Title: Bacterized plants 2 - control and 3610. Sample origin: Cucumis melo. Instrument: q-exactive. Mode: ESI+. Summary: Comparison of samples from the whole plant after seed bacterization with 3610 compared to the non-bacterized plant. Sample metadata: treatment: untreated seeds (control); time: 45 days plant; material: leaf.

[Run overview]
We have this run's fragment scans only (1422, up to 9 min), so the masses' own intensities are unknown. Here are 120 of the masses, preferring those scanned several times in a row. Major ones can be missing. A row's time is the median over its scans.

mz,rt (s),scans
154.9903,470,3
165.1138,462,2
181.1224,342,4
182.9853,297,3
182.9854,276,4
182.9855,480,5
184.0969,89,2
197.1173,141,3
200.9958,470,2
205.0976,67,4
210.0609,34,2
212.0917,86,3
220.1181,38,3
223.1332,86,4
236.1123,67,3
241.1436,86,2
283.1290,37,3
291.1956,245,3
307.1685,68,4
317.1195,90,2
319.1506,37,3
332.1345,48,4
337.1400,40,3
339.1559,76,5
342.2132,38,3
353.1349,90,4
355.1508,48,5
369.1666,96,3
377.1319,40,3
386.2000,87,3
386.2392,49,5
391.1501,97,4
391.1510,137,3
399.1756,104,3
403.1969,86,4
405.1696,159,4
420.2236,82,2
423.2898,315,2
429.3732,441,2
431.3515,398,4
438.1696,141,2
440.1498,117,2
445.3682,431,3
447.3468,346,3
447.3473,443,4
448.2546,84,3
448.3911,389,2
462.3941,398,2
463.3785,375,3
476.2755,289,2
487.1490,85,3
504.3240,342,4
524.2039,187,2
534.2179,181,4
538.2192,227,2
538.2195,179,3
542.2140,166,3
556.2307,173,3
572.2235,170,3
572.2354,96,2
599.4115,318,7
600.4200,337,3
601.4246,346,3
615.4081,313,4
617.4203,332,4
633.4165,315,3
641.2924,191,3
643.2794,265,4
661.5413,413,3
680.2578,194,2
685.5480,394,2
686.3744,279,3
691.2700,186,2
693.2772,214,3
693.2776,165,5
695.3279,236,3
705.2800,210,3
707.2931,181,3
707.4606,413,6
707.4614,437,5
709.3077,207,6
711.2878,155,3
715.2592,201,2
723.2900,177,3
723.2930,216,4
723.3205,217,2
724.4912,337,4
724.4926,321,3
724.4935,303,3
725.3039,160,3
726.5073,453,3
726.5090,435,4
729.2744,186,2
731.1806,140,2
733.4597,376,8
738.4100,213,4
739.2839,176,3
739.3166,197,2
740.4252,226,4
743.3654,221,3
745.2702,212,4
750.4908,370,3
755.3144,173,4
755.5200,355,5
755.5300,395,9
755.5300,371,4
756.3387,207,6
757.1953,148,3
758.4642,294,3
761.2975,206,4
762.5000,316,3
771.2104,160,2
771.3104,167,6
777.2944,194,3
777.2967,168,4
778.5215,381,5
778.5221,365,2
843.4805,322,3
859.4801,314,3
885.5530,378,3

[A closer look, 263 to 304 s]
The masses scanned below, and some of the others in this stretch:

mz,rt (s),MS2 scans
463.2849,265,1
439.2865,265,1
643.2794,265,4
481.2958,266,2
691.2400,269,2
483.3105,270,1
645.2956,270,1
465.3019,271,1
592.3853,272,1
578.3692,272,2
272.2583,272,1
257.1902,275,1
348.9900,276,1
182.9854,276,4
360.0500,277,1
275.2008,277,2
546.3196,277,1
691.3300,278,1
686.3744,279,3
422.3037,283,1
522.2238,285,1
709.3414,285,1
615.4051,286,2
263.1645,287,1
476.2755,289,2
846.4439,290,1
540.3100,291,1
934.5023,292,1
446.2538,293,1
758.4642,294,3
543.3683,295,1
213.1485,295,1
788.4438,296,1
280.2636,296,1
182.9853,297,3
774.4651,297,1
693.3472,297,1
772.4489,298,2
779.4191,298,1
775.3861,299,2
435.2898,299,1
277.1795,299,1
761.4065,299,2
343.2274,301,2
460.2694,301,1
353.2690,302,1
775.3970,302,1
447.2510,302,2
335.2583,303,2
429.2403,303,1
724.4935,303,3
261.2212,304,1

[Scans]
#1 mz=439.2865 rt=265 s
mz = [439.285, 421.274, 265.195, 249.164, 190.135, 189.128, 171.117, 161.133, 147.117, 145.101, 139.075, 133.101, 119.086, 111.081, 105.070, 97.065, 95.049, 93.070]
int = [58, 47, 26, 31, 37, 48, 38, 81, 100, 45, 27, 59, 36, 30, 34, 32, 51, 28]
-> Ion formula C28H39O4+; adduct and structure open.

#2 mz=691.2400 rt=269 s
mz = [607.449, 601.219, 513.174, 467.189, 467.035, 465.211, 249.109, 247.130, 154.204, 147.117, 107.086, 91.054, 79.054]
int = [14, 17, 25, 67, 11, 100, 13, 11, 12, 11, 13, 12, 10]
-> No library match. Tentative formulas, best first: C25H43N2O20+, score 0.75. If right, neutral C25H42N2O20, [M+H]+. Small ions: 147.117 C11H15+, 107.086 C8H11+, 91.054 C7H7+, 79.054 C6H7+.

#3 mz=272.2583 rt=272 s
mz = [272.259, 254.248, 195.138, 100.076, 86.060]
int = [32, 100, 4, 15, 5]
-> Assigned product ions: 254.248 C16H32NO+, 100.076 C5H10NO+. Likely formula C16H33NO2 ([M+H]+, ion C16H34NO2+).
Chance of each structure for C16H33NO2 [M+H]+: CCCCCCCCCCCCN1CCOC(O)C1 (in silico): 0.11; something else: 0.89

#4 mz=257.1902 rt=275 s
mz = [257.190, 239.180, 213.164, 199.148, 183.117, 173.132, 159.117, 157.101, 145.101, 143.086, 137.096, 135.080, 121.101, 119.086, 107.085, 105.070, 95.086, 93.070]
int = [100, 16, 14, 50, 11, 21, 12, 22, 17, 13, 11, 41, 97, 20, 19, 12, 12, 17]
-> Peaks explained: 199.148 C15H19+, 173.132 C13H17+, 157.101 C12H13+, 135.080 C9H11O+, 121.101 C9H13+, 119.086 C9H11+. Ion formula C18H25O+; adduct and structure open.

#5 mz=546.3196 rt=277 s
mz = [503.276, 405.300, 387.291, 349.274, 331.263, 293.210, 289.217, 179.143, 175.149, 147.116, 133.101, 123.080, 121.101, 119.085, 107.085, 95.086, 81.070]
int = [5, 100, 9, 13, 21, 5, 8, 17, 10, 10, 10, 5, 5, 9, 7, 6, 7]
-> Peaks explained: 405.300 C25H41O4+, 349.274 C22H37O3+, 331.263 C22H35O2+, 179.143 C12H19O+. Ion formula C27H49NO8P+; adduct and structure open.

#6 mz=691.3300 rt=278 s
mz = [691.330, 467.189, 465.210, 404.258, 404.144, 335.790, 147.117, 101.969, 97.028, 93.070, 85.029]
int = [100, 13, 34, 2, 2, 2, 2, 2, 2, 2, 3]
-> Likely formula C34H52O13 ([M+Na]+, ion C34H52NaO13+).

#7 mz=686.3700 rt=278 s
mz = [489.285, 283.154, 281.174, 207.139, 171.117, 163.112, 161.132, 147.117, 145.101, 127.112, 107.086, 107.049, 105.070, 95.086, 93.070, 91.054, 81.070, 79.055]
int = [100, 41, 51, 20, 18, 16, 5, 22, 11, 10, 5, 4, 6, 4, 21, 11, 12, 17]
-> Appears at about the same time as scan 6, and the two masses fit one molecule, C34H52O13, as [M+Na]+ there and [M+NH4]+ here. Without that clue: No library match. Tentative formulas, best first: C41H52NO8+, score 0.33. Small ions: 171.117 C13H15+, 163.112 C11H15O+, 147.117 C11H15+, 93.070 C7H9+, 79.055 C6H7+.

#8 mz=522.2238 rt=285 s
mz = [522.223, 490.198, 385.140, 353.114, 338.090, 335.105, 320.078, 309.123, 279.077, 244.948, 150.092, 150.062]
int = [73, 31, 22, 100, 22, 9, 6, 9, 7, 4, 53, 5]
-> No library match. No formula scored well. Losses from the precursor: CH4O to 490.198. Small ions: 150.092 C9H12NO+.

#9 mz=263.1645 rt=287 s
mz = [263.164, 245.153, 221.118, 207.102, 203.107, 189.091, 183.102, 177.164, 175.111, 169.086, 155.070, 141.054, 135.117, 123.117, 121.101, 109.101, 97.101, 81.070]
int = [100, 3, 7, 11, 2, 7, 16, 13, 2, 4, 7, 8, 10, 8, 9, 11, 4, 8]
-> Peaks explained: 183.102 C10H15O3+, 177.164 C13H21+. Likely formula C16H22O3 ([M+H]+, ion C16H23O3+).

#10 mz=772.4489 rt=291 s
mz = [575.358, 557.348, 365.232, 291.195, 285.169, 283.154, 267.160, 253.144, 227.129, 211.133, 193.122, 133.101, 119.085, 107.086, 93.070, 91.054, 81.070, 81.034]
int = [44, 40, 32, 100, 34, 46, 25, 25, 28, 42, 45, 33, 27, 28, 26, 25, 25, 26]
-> Assigned product ions: 575.358 C33H51O8+, 291.195 C18H27O3+, 285.169 C15H25O5+, 283.154 C15H23O5+, 211.133 C12H19O3+, 193.122 C12H17O2+. Likely formula C39H62O14 ([M+NH4]+, ion C39H66NO14+).

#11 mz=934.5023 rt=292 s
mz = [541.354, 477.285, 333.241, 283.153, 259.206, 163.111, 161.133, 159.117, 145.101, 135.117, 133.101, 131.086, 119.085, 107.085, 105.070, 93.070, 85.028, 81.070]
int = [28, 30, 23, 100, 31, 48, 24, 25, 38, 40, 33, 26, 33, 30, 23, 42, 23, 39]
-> Tentative composition C45H76NO19+.

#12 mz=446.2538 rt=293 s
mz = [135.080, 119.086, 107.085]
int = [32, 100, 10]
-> Peaks explained: 135.080 C9H11O+, 119.086 C9H11+, 107.085 C8H11+. Likely formula C25H32O6 ([M+NH4]+, ion C25H36NO6+).
Chance of each structure for C25H32O6 [M+NH4]+: Cc1ccc(C2OC(C(O)CO)C3OC(c4ccc(C)c(C)c4)OC(C)C3O2)cc1C: 0.13; Cc1ccc(C2OC3COC(c4ccc(C(C)C)cc4)OC3C(C(O)CO)O2)cc1C: 0.09; Cc1ccc(C2OCC3OC(c4ccc(C(C)C)cc4)OC(C(O)CO)C3O2)cc1C: 0.05; something else: 0.73

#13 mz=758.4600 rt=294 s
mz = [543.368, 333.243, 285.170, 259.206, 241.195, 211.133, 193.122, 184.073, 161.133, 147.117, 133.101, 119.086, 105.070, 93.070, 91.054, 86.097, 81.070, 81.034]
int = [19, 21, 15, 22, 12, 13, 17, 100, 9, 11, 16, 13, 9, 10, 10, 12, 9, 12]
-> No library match. Tentative formulas, best first: C39H69NO11P+, score 0.24. Small ions: 147.117 C11H15+, 133.101 C10H13+, 119.086 C9H11+, 86.097 C5H12N+, 81.034 C5H5O+.

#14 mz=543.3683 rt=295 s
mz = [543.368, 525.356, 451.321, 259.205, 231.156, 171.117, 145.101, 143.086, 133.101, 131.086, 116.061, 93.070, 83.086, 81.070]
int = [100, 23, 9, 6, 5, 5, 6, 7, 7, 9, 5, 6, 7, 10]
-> Peaks explained: 525.356 C33H49O5+, 451.321 C30H43O3+, 131.086 C10H11+, 81.070 C6H9+. Ion formula C33H51O6+; adduct and structure open.

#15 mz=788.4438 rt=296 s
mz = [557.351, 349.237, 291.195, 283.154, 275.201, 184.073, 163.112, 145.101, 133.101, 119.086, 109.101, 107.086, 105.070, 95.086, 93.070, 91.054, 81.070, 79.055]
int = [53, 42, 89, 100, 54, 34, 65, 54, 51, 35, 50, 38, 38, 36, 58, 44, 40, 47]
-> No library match. No formula scored well. Small ions: 163.112 C11H15O+, 145.101 C11H13+, 133.101 C10H13+, 109.101 C8H13+, 93.070 C7H9+.

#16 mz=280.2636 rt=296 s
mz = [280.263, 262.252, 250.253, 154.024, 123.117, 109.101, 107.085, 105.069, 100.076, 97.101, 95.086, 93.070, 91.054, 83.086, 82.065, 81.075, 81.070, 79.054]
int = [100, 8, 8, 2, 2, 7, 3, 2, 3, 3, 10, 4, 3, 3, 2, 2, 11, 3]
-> Ion formula C18H34NO+; adduct and structure open.

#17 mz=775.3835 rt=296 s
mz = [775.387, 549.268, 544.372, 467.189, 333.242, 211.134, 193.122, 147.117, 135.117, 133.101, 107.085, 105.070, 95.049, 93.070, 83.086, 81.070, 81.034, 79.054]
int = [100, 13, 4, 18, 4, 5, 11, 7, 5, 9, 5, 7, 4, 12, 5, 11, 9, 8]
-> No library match. No formula scored well. Small ions: 133.101 C10H13+, 93.070 C7H9+, 81.070 C6H9+, 81.034 C5H5O+, 79.054 C6H7+.

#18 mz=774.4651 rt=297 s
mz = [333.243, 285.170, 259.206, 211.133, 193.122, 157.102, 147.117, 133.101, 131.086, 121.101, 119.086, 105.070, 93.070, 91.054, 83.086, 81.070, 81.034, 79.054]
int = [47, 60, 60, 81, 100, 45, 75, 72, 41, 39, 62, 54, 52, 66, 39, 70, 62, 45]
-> Peaks explained: 211.133 C12H19O3+, 193.122 C12H17O2+. Likely formula C39H64O14 ([M+NH4]+, ion C39H68NO14+).

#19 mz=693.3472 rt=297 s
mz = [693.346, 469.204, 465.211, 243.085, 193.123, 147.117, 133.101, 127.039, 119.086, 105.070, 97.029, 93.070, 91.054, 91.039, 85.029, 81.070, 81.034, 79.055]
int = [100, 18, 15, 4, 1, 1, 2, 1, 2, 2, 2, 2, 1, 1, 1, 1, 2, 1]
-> Tentative composition C34H54NaO13+.

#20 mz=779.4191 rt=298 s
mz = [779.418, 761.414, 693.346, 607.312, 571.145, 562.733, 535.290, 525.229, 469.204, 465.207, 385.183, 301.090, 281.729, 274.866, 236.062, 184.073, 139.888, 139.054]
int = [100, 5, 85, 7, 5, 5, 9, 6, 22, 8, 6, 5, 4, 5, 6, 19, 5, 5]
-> Elutes with scan 18, and the two masses fit one molecule, C39H64O14, as [M+NH4]+ there and [M+Na]+ here. The ion is then C39H64NaO14+.

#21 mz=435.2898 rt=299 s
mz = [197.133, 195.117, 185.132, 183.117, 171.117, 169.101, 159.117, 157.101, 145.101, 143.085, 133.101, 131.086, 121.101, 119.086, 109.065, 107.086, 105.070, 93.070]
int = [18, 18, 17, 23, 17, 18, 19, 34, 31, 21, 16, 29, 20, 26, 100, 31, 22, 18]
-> Assigned ions: 157.101 C12H13+, 145.101 C11H13+, 131.086 C10H11+, 119.086 C9H11+, 109.065 C7H9O+, 107.086 C8H11+. Ion formula C29H39O3+; adduct and structure open.

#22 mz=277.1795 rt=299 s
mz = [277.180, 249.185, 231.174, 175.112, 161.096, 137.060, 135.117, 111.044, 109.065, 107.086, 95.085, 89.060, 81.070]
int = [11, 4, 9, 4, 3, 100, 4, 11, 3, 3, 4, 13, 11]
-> Ion formula C17H25O3+; adduct and structure open.

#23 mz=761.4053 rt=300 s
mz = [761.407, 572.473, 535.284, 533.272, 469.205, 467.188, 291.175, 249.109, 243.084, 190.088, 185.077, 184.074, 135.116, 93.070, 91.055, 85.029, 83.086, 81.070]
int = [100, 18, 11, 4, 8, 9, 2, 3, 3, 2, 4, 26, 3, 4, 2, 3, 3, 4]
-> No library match. No formula scored well. Small ions: 93.070 C7H9+, 91.055 C7H7+, 85.029 C4H5O2+, 83.086 C6H11+, 81.070 C6H9+.

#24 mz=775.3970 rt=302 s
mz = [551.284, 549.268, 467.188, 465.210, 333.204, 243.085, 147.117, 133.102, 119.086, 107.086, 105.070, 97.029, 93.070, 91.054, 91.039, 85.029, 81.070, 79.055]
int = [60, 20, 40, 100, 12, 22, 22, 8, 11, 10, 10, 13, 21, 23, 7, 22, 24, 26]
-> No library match. No formula scored well. Small ions: 147.117 C11H15+, 91.054 C7H7+, 85.029 C4H5O2+, 81.070 C6H9+, 79.055 C6H7+. Commonly read as 91.054 (benzyl or tropylium), though other structures fit.

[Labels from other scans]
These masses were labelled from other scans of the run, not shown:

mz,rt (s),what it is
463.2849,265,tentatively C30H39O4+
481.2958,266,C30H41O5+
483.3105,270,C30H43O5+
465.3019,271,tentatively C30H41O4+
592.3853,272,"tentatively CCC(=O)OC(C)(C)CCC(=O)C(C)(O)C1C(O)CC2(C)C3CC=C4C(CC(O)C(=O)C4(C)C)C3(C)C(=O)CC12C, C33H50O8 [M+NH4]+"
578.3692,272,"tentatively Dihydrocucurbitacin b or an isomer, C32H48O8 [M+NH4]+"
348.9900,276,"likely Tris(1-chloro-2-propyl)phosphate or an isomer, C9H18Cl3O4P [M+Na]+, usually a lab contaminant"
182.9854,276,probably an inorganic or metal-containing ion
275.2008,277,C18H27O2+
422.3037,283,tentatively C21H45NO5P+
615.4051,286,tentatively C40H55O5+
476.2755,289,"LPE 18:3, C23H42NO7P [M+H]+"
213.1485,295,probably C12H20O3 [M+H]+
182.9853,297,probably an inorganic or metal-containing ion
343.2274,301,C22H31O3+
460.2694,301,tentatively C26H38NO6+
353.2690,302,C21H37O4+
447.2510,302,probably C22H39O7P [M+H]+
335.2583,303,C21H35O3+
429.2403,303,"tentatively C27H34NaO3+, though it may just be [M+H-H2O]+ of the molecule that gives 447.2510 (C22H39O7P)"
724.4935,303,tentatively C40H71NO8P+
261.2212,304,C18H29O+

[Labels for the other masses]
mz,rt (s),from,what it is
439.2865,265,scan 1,C28H39O4+
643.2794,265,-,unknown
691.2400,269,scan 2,unknown
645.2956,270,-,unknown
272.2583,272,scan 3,probably C16H33NO2 [M+H]+
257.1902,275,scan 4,C18H25O+
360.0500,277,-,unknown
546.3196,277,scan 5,C27H49NO8P+
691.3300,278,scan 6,probably C34H52O13 [M+Na]+
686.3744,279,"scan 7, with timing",probably [M+NH4]+ of the molecule that gives 691.3300 (C34H52O13)
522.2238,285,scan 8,unknown
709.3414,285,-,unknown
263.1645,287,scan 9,probably C16H22O3 [M+H]+
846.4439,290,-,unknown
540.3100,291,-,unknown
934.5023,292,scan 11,tentatively C45H76NO19+
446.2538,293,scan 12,probably C25H32O6 [M+NH4]+
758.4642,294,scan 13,unknown
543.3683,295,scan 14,C33H51O6+
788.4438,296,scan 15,unknown
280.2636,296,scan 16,C18H34NO+
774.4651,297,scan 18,probably C39H64O14 [M+NH4]+
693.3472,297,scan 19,tentatively C34H54NaO13+
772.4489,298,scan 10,probably C39H62O14 [M+NH4]+
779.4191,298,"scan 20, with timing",probably [M+Na]+ of the molecule that gives 774.4651 (C39H64O14)
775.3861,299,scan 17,unknown
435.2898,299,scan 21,C29H39O3+
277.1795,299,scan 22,C17H25O3+
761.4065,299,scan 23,unknown
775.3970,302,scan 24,unknown

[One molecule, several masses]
- At 278 s, 2 masses probably come from one molecule, C34H52O13: 691.3300 [M+Na]+ and 686.3744 [M+NH4]+.
- At 297 s, 2 masses probably come from one molecule, C39H64O14: 774.4651 [M+NH4]+ and 779.4191 [M+Na]+.